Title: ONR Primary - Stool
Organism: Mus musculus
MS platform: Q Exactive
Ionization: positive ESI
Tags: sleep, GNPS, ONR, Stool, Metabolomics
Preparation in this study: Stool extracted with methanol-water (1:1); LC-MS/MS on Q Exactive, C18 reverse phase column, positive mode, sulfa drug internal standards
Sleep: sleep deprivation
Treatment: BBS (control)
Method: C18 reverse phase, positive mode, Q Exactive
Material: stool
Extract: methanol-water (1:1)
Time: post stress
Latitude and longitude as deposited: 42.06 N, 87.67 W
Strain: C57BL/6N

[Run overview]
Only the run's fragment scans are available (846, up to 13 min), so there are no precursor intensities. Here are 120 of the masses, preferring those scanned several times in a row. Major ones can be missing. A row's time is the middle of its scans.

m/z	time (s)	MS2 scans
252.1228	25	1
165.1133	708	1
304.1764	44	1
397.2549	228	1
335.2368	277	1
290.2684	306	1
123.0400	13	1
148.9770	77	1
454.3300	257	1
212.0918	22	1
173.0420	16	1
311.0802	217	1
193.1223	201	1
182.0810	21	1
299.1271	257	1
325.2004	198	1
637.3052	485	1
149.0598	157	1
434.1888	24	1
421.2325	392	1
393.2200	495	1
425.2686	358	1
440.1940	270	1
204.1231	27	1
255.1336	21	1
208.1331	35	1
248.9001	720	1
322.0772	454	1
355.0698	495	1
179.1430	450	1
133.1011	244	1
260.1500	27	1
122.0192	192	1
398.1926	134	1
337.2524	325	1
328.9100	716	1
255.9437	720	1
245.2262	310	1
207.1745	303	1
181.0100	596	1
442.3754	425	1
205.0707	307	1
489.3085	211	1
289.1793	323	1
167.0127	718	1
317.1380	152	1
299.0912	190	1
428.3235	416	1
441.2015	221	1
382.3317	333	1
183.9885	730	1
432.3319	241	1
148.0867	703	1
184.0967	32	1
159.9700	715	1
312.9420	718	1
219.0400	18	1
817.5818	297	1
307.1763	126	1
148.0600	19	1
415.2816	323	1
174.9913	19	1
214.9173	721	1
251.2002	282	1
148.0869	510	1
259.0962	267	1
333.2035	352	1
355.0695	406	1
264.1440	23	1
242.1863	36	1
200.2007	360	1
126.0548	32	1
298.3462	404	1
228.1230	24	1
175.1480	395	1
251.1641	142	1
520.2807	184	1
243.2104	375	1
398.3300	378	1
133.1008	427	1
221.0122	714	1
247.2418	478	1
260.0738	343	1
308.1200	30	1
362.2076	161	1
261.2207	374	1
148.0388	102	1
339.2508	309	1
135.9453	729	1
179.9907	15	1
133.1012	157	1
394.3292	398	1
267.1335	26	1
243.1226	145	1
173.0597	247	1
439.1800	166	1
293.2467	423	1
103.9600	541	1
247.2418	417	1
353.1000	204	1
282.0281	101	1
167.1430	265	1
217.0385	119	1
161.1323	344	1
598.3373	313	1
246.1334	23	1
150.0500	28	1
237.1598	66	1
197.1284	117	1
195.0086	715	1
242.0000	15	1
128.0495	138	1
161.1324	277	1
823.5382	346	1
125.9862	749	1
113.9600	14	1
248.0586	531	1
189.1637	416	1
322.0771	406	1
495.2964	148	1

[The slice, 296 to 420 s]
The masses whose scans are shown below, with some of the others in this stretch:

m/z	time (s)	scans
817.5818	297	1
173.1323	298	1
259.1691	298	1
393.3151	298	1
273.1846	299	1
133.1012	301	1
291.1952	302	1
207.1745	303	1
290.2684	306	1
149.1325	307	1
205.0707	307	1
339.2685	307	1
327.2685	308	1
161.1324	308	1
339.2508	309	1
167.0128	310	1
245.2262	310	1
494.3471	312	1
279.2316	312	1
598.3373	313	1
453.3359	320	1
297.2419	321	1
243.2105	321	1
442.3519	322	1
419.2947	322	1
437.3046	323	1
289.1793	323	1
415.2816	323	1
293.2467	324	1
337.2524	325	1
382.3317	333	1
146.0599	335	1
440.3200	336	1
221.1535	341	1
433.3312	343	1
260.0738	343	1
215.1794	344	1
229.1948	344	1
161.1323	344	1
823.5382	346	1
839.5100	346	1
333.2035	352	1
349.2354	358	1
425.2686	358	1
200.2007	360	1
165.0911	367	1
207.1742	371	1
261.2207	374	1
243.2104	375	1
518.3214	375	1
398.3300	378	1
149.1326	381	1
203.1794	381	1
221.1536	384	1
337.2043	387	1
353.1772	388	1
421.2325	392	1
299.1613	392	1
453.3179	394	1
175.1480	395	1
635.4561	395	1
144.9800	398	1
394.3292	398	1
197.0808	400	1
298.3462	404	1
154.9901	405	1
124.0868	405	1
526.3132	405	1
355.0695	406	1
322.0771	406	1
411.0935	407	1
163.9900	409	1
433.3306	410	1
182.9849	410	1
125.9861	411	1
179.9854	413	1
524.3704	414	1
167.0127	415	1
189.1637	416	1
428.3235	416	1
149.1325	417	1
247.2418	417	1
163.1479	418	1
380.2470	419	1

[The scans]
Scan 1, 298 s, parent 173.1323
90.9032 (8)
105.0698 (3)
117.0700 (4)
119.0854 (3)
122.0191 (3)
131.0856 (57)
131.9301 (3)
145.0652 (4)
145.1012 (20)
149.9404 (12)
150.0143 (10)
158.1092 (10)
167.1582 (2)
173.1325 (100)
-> Ion formula C13H17+; adduct and structure open. Confidence 0.99.
Peak assignments: 173.1325 C13H17+ (precursor) | 158.1092 C12H14+• | 145.1012 C11H13+ loss of C2H4 | 131.0856 C10H11+ loss of C3H6 | 119.0854 C9H11+ loss of C4H6 | 117.0700 C9H9+ loss of C4H8 | 105.0698 C8H9+ loss of C5H8
Structure candidates for C13H18O [M+H-H2O]+, most likely first: 4,6,7-trimethyl-1,2,3,4-tetrahydronaphthalen-1-ol, Cc1cc2c(cc1C)C(O)CCC2C: 10% | 2,2,4,7-tetramethyl-1,3-dihydroinden-1-ol, Cc1ccc(C)c2c1CC(C)(C)C2O: 4% | other: 86%

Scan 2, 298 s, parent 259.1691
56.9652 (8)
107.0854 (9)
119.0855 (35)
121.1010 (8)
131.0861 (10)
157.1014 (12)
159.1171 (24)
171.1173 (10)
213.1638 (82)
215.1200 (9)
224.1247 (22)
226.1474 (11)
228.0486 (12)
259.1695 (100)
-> Best ion formula, uncertain: C17H23O2+. Confidence 0.61.
Peak assignments: 259.1695 C17H23O2+ (precursor) | 213.1638 C16H21+ loss of CH2O2 | 171.1173 C13H15+ loss of C4H8O2 | 159.1171 C12H15+ loss of C5H8O2 | 157.1014 C12H13+ loss of C5H10O2 | 131.0861 C10H11+ loss of C7H12O2 | 121.1010 C9H13+ loss of C8H10O2 | 119.0855 C9H11+ loss of C8H12O2 | 107.0854 C8H11+ loss of C9H12O2

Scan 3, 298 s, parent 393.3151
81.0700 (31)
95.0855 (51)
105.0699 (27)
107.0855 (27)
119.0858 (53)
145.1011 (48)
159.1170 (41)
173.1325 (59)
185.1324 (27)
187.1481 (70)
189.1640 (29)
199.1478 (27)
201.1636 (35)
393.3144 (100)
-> Ion formula C28H41O+; adduct and structure open. Confidence 0.99.
Peak assignments: 393.3144 C28H41O+ (precursor) | 201.1636 C15H21+ loss of C13H20O | 199.1478 C15H19+ loss of C13H22O | 189.1640 C14H21+ | 187.1481 C14H19+ | 185.1324 C14H17+ | 173.1325 C13H17+ | 159.1170 C12H15+ | 145.1011 C11H13+ | 119.0858 C9H11+ | 107.0855 C8H11+ | 105.0699 C8H9+ | 95.0855 C7H11+ | 81.0700 C6H9+

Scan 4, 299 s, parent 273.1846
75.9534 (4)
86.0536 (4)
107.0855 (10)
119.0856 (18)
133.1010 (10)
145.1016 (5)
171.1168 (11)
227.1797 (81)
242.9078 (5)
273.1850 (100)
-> Ion formula C18H25O2+; adduct and structure open. Confidence 1.00.
Peak assignments: 273.1850 C18H25O2+ (precursor) | 227.1797 C17H23+ loss of CH2O2 | 171.1168 C13H15+ loss of C5H10O2 | 145.1016 C11H13+ loss of C7H12O2 | 133.1010 C10H13+ loss of C8H12O2 | 119.0856 C9H11+ loss of C9H14O2 | 107.0855 C8H11+ loss of C10H14O2

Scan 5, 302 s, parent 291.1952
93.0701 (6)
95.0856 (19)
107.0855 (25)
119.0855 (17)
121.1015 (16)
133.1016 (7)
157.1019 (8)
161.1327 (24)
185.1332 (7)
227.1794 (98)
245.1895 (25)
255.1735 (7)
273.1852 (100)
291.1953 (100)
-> C18H27O3+; most likely C18H26O3 as [M+H]+. No structure assigned. Confidence 0.95.
Peak assignments: 291.1953 C18H27O3+ (precursor) | 273.1852 C18H25O2+ loss of H2O | 255.1735 C18H23O+ loss of 2 H2O | 245.1895 C17H25O+ loss of CH2O2 | 227.1794 C17H23+ loss of CH2O2 + H2O | 185.1332 C14H17+ loss of C4H10O3 | 161.1327 C12H17+ loss of C6H10O3 | 157.1019 C12H13+ loss of C6H14O3 | 133.1016 C10H13+ loss of C8H14O3 | 121.1015 C9H13+ loss of C9H14O3 | 119.0855 C9H11+ loss of C9H16O3 | 107.0855 C8H11+ loss of C10H16O3 | 95.0856 C7H11+ loss of C11H16O3 | 93.0701 C7H9+ loss of C11H18O3

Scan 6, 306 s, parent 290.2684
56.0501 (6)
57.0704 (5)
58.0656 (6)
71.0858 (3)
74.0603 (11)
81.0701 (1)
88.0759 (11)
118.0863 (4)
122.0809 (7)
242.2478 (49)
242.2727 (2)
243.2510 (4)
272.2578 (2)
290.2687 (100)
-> Ion formula C16H36NO3+; adduct and structure open. Confidence 0.99. Class: Organonitrogen compounds.
Peak assignments: 290.2687 C16H36NO3+ (precursor) | 242.2478 C15H32NO+ loss of CH4O2 | 122.0809 C4H12NO3+ loss of C12H24 | 118.0863 C5H12NO2+ loss of C11H24O | 88.0759 C4H10NO+ | 74.0603 C3H8NO+ | 71.0858 C5H11+ | 58.0656 C3H8N+ | 57.0704 C4H9+ | 56.0501 C3H6N+

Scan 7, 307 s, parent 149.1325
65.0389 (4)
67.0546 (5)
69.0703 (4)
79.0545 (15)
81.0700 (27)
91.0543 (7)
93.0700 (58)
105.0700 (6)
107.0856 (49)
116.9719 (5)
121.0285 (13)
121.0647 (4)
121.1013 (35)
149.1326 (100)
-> Ion formula C11H17+; adduct and structure open. Confidence 1.00.
Peak assignments: 149.1326 C11H17+ (precursor) | 121.1013 C9H13+ loss of C2H4 | 107.0856 C8H11+ loss of C3H6 | 105.0700 C8H9+ loss of C3H8 | 93.0700 C7H9+ loss of C4H8 | 91.0543 C7H7+ loss of C4H10 | 81.0700 C6H9+ loss of C5H8 | 79.0545 C6H7+ loss of C5H10 | 69.0703 C5H9+ loss of C6H8 | 67.0546 C5H7+ loss of C6H10 | 65.0389 C5H5+ loss of C6H12

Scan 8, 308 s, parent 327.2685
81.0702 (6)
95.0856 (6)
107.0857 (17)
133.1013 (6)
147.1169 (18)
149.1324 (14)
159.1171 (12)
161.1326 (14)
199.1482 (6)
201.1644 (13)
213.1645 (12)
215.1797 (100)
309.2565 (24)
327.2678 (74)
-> Ion formula C23H35O+; adduct and structure open. Confidence 1.00. Class: Steroids and steroid derivatives.
Peak assignments: 327.2678 C23H35O+ (precursor) | 309.2565 C23H33+ loss of H2O | 215.1797 C16H23+ loss of C7H12O | 213.1645 C16H21+ loss of C7H14O | 201.1644 C15H21+ loss of C8H14O | 199.1482 C15H19+ loss of C8H16O | 161.1326 C12H17+ loss of C11H18O | 159.1171 C12H15+ loss of C11H20O | 149.1324 C11H17+ loss of C12H18O | 147.1169 C11H15+ loss of C12H20O | 133.1013 C10H13+ loss of C13H22O | 107.0857 C8H11+ | 95.0856 C7H11+ | 81.0702 C6H9+
Structure candidates for C23H34O [M+H]+, most likely first: C=C1C=CCC23CCC4C(CCC5CC(O)CCC54C)C2CCC13: 7% | C#CC(C)C1CCC2C3CC=C4CC(O)CCC4(C)C3CCC12C: 6% | CC1CC(O)CC2CCC3=C4CCC5CCCCC5C4=CCC3C12: 3% | other: 84%

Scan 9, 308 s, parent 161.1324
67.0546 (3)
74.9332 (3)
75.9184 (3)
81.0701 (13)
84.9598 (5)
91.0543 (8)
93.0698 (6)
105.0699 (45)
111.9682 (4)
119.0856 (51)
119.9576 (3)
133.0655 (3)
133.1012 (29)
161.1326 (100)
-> Ion formula C12H17+; adduct and structure open. Confidence 1.00.
Peak assignments: 161.1326 C12H17+ (precursor) | 133.1012 C10H13+ loss of C2H4 | 119.0856 C9H11+ loss of C3H6 | 105.0699 C8H9+ loss of C4H8 | 93.0698 C7H9+ loss of C5H8 | 91.0543 C7H7+ loss of C5H10 | 81.0701 C6H9+ loss of C6H8 | 67.0546 C5H7+ loss of C7H10

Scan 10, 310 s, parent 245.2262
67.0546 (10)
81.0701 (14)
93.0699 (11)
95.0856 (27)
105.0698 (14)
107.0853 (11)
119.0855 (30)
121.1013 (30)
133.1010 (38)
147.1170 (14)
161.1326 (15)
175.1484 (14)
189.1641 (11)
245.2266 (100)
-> Ion formula C18H29+; adduct and structure open. Confidence 1.00.
Peak assignments: 245.2266 C18H29+ (precursor) | 189.1641 C14H21+ loss of C4H8 | 175.1484 C13H19+ loss of C5H10 | 161.1326 C12H17+ loss of C6H12 | 147.1170 C11H15+ loss of C7H14 | 133.1010 C10H13+ loss of C8H16 | 121.1013 C9H13+ loss of C9H16 | 119.0855 C9H11+ loss of C9H18 | 107.0853 C8H11+ loss of C10H18 | 105.0698 C8H9+ loss of C10H20 | 95.0856 C7H11+ loss of C11H18 | 93.0699 C7H9+ loss of C11H20 | 81.0701 C6H9+ loss of C12H20 | 67.0546 C5H7+ loss of C13H22

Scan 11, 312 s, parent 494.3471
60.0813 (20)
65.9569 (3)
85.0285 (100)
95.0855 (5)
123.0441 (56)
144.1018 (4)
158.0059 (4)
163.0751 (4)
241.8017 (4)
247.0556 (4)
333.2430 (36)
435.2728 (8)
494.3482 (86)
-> Fragments are those of a acylcarnitine. Mass fits CAR 21:4;O2, C28H47NO6, as [M+H]+. The places of the oxygens and of any double bond are not determined.
Peak assignments: 494.3482 C28H48NO6+ (precursor) | 435.2728 C25H39O6+ loss of C3H9N | 333.2430 C21H33O3+ loss of C7H15NO3 | 144.1018 C7H14NO2+ | 123.0441 C7H7O2+ | 95.0855 C7H11+ | 85.0285 C4H5O2+ | 60.0813 C3H10N+

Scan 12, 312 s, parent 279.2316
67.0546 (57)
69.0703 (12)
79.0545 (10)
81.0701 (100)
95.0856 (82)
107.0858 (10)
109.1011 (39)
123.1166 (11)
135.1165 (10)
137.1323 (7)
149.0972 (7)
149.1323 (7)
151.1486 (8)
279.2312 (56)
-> Ion formula C18H31O2+; adduct and structure open. Confidence 1.00.
Peak assignments: 279.2312 C18H31O2+ (precursor) | 151.1486 C11H19+ loss of C7H12O2 | 149.1323 C11H17+ loss of C7H14O2 | 137.1323 C10H17+ loss of C8H14O2 | 135.1165 C10H15+ loss of C8H16O2 | 123.1166 C9H15+ loss of C9H16O2 | 109.1011 C8H13+ loss of C10H18O2 | 107.0858 C8H11+ loss of C10H20O2 | 95.0856 C7H11+ loss of C11H20O2 | 81.0701 C6H9+ loss of C12H22O2 | 79.0545 C6H7+ | 69.0703 C5H9+ | 67.0546 C5H7+

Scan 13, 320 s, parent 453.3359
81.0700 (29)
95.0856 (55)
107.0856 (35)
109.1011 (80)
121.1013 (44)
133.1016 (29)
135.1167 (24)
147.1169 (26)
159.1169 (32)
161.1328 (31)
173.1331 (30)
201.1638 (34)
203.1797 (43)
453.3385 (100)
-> Ion formula C30H45O3+; adduct and structure open. Confidence 1.00.
Peak assignments: 453.3385 C30H45O3+ (precursor) | 203.1797 C15H23+ | 201.1638 C15H21+ | 173.1331 C13H17+ | 161.1328 C12H17+ | 159.1169 C12H15+ | 147.1169 C11H15+ | 135.1167 C10H15+ | 133.1016 C10H13+ | 121.1013 C9H13+ | 109.1011 C8H13+ | 107.0856 C8H11+ | 95.0856 C7H11+ | 81.0700 C6H9+

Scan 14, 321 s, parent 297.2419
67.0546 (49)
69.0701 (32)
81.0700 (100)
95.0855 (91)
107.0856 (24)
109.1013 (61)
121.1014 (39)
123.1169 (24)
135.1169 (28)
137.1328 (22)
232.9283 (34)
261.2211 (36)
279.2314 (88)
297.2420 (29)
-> Ion formula C18H33O3+; adduct and structure open. Confidence 1.00.
Peak assignments: 297.2420 C18H33O3+ (precursor) | 279.2314 C18H31O2+ loss of H2O | 261.2211 C18H29O+ loss of 2 H2O | 137.1328 C10H17+ loss of C8H16O3 | 135.1169 C10H15+ loss of C8H18O3 | 123.1169 C9H15+ loss of C9H18O3 | 121.1014 C9H13+ loss of C9H20O3 | 109.1013 C8H13+ loss of C10H20O3 | 107.0856 C8H11+ loss of C10H22O3 | 95.0855 C7H11+ | 81.0700 C6H9+ | 69.0701 C5H9+ | 67.0546 C5H7+

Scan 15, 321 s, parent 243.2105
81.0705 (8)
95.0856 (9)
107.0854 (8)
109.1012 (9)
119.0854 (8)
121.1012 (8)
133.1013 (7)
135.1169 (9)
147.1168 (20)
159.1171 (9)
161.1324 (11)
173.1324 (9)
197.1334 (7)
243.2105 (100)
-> Ion formula C18H27+; adduct and structure open. Confidence 1.00.
Peak assignments: 243.2105 C18H27+ (precursor) | 173.1324 C13H17+ loss of C5H10 | 161.1324 C12H17+ loss of C6H10 | 159.1171 C12H15+ loss of C6H12 | 147.1168 C11H15+ loss of C7H12 | 135.1169 C10H15+ loss of C8H12 | 133.1013 C10H13+ loss of C8H14 | 121.1012 C9H13+ loss of C9H14 | 119.0854 C9H11+ loss of C9H16 | 109.1012 C8H13+ loss of C10H14 | 107.0854 C8H11+ loss of C10H16 | 95.0856 C7H11+ loss of C11H16 | 81.0705 C6H9+ loss of C12H18
Structure candidates for C18H28O [M+H-H2O]+, most likely first: CCC=CCC=CCC=CC=CC(O)CC=CCC (in silico): 4% | CCC=CCC=CC=CC(O)CC=CCC=CCC (in silico): 3% | CCC=CCC=CCC=CCC=CC=CC(O)CC (in silico): 3% | other: 90%

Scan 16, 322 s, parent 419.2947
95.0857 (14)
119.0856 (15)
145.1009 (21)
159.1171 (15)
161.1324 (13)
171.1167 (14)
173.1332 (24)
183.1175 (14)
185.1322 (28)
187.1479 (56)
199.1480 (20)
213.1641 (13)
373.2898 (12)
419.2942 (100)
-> Ion formula C29H39O2+; adduct and structure open. Confidence 0.91.
Peak assignments: 419.2942 C29H39O2+ (precursor) | 373.2898 C28H37+ loss of CH2O2 | 213.1641 C16H21+ | 199.1480 C15H19+ | 187.1479 C14H19+ | 185.1322 C14H17+ | 183.1175 C14H15+ | 173.1332 C13H17+ | 171.1167 C13H15+ | 161.1324 C12H17+ | 159.1171 C12H15+ | 145.1009 C11H13+ | 119.0856 C9H11+ | 95.0857 C7H11+

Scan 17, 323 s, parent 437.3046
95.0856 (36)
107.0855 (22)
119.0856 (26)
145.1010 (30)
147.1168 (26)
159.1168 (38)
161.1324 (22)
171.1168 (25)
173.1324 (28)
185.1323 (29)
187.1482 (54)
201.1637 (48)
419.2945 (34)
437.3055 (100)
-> Ion formula C29H41O3+; adduct and structure open. Confidence 1.00.
Peak assignments: 437.3055 C29H41O3+ (precursor) | 419.2945 C29H39O2+ loss of H2O | 201.1637 C15H21+ | 187.1482 C14H19+ | 185.1323 C14H17+ | 173.1324 C13H17+ | 171.1168 C13H15+ | 161.1324 C12H17+ | 159.1168 C12H15+ | 147.1168 C11H15+ | 145.1010 C11H13+ | 119.0856 C9H11+ | 107.0855 C8H11+ | 95.0856 C7H11+

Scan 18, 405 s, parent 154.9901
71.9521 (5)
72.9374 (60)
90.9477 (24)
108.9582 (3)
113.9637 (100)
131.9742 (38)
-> Likely inorganic or metal-containing ion. Confidence 0.80.

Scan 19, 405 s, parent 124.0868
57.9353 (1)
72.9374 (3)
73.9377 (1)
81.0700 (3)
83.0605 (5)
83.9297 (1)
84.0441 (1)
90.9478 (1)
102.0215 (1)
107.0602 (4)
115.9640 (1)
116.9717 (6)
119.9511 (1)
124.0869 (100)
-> Ion formula C6H10N3+; adduct and structure open.

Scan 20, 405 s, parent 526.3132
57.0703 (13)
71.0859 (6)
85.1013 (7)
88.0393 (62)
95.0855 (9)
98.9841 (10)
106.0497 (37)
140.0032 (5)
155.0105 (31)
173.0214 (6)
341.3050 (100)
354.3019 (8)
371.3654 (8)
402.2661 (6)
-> A weak lead: LPS 18:0, C24H48NO9P, [M+H]+. Confidence 0.68.
Peak assignments: 341.3050 C21H41O3+ loss of C3H8NO6P | 173.0214 C3H10O6P+ | 155.0105 C3H8O5P+ | 106.0497 C3H8NO3+ | 98.9841 H4O4P+ | 95.0855 C7H11+ | 88.0393 C3H6NO2+ | 85.1013 C6H13+ | 71.0859 C5H11+ | 57.0703 C4H9+

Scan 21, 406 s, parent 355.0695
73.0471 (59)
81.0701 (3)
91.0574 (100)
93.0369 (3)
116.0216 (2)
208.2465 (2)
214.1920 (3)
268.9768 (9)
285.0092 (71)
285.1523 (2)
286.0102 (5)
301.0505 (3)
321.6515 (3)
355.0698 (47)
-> Likely siloxane background ion. Confidence 0.95.

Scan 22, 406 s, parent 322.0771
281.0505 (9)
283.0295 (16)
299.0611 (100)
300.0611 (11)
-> Likely siloxane background ion. Confidence 0.95.

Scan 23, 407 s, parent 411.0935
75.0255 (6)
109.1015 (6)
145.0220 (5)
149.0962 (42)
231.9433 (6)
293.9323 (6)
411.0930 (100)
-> By mass alone: 149.0962 C10H13O+, 109.1015 C8H13+.

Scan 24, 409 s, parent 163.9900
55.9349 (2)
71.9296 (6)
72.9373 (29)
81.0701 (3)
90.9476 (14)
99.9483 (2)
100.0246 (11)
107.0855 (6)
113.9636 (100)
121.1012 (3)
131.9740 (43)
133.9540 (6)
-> Likely inorganic or metal-containing ion. Confidence 0.80.

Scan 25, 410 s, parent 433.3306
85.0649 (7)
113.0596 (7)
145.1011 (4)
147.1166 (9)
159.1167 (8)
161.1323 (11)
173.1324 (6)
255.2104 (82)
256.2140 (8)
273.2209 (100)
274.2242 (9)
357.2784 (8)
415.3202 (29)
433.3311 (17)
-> Tentatively Barbourgenin, CC1C2C(CC3C4CCC5CC(O)CCC5(C)C4CCC32C)OC12CCC(CO)CO2 or a related isomer (C27H44O4, [M+H]+). Confidence 0.50.
Peak assignments: 433.3311 C27H45O4+ (precursor) | 415.3202 C27H43O3+ loss of H2O | 357.2784 C24H37O2+ loss of C3H8O2 | 273.2209 C19H29O+ loss of C8H16O3 | 255.2104 C19H27+ loss of C8H18O4 | 173.1324 C13H17+ | 161.1323 C12H17+ | 159.1167 C12H15+ | 147.1166 C11H15+ | 145.1011 C11H13+ | 113.0596 C6H9O2+ | 85.0649 C5H9O+

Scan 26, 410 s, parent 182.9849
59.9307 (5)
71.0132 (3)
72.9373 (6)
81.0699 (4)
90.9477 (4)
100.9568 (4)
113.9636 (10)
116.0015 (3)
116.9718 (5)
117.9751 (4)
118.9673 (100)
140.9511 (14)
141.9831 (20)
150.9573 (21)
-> Likely inorganic or metal-containing ion. Confidence 0.80.

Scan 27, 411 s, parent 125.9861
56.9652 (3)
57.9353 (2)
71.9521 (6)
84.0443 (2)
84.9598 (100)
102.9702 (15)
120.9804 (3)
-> Reads as calcium adduct ion (CaC3H4NO2+). Confidence 0.65.

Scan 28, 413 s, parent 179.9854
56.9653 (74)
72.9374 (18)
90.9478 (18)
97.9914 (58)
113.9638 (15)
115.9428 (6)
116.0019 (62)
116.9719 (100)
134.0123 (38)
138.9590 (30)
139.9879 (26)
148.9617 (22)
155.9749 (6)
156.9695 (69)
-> Likely inorganic or metal-containing ion. Confidence 0.80.

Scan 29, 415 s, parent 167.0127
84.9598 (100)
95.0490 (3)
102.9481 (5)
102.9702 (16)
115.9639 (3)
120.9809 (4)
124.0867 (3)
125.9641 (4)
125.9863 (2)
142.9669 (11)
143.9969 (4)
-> Likely inorganic or metal-containing ion. Confidence 0.80.

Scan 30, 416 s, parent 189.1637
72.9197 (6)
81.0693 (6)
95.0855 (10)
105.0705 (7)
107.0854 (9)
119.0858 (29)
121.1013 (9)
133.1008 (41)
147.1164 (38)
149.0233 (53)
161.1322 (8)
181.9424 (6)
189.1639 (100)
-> Ion formula C14H21+; adduct and structure open. Confidence 1.00.
Peak assignments: 189.1639 C14H21+ (precursor) | 161.1322 C12H17+ loss of C2H4 | 147.1164 C11H15+ loss of C3H6 | 133.1008 C10H13+ loss of C4H8 | 121.1013 C9H13+ loss of C5H8 | 119.0858 C9H11+ loss of C5H10 | 107.0854 C8H11+ loss of C6H10 | 105.0705 C8H9+ loss of C6H12 | 95.0855 C7H11+ loss of C7H10 | 81.0693 C6H9+ loss of C8H12
Structure candidates for C14H22O [M+H-H2O]+, most likely first: C=C(C)C1CCC2(C)CCC(O)C=C2C1: 9% | CC1(O)CCC2C=CCC3C(C21)C3(C)C (in silico): 3% | CC1=CC2(C=CC(C)O2)C(C(C)C)CC1: 3% | other: 85%

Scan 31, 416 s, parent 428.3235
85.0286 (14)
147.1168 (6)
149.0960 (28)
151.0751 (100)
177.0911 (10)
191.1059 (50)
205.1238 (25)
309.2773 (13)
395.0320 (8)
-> Best ion formula, uncertain: C28H43O3+. What was isolated is the M+1 isotope of that ion. Confidence 0.87.

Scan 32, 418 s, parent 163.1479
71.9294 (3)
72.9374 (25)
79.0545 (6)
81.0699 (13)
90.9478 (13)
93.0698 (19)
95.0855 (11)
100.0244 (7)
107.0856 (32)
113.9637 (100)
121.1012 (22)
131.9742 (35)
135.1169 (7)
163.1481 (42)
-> Ion formula C12H19+; adduct and structure open. A better scan would help confirm this. Some main peaks are unassigned, so the spectrum may be mixed.

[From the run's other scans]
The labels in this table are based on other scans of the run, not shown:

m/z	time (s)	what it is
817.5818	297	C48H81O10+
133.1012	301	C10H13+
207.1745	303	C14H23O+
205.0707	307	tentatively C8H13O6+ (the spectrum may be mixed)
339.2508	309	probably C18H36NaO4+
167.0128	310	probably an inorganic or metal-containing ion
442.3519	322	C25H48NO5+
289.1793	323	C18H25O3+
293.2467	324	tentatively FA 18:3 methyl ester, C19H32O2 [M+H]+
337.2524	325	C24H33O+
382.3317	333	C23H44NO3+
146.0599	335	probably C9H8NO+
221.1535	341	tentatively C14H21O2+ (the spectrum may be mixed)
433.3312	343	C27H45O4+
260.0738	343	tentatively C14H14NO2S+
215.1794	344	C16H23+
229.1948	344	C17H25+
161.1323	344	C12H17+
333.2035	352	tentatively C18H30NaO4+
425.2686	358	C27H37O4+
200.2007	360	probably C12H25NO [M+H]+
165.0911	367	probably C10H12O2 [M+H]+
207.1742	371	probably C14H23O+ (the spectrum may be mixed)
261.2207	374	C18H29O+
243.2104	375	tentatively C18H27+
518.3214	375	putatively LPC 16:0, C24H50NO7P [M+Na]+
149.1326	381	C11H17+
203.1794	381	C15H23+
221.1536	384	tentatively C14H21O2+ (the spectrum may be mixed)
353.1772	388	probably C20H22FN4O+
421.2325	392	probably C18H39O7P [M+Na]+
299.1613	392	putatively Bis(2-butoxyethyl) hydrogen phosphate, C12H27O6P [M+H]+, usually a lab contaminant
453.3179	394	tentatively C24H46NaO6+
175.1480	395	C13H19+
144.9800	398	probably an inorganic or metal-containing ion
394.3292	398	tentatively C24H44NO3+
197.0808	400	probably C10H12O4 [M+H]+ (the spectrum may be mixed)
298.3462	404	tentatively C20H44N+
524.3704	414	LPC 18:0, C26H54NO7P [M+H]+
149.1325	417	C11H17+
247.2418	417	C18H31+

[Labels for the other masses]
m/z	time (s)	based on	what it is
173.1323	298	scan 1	C13H17+
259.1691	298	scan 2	tentatively C17H23O2+
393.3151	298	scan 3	C28H41O+
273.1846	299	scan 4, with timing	probably [M+H-H2O]+ of the molecule that gives 291.1952 (C18H26O3)
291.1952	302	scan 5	probably C18H26O3 [M+H]+
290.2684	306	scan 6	C16H36NO3+
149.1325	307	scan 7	C11H17+
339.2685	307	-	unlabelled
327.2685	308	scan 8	C23H35O+
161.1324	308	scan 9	C12H17+
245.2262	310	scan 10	C18H29+
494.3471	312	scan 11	CAR 21:4;O2, C28H47NO6 [M+H]+
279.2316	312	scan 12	C18H31O2+
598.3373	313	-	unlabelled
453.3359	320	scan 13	C30H45O3+
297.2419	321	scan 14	C18H33O3+
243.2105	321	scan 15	C18H27+
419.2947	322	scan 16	C29H39O2+
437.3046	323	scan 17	C29H41O3+
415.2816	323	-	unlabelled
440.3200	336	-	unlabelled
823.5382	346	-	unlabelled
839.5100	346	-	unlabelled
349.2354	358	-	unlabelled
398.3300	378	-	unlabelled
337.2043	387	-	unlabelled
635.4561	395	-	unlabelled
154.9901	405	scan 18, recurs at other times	probably an inorganic or metal-containing ion (perhaps background, or a peak's tail)
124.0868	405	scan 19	probably C6H10N3+
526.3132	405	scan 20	tentatively LPS 18:0, C24H48NO9P [M+H]+
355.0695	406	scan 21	probably a siloxane background ion
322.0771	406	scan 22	probably a siloxane background ion
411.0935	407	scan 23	unlabelled
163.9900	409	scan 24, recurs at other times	probably an inorganic or metal-containing ion (perhaps background, or a peak's tail)
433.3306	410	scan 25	tentatively Barbourgenin or an isomer, C27H44O4 [M+H]+
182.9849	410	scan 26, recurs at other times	probably an inorganic or metal-containing ion (perhaps background, or a peak's tail)
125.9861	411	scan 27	probably a calcium adduct ion
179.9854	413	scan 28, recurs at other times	probably an inorganic or metal-containing ion (perhaps background, or a peak's tail)
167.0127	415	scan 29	probably an inorganic or metal-containing ion
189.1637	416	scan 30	C14H21+
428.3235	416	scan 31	perhaps an isotope peak of C28H43O3+
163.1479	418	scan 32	probably C12H19+ (the spectrum may be mixed)
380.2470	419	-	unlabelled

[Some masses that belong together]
- At 302 s, 2 masses probably come from one molecule, C18H26O3: 291.1952 [M+H]+ and 273.1846 [M+H-H2O]+.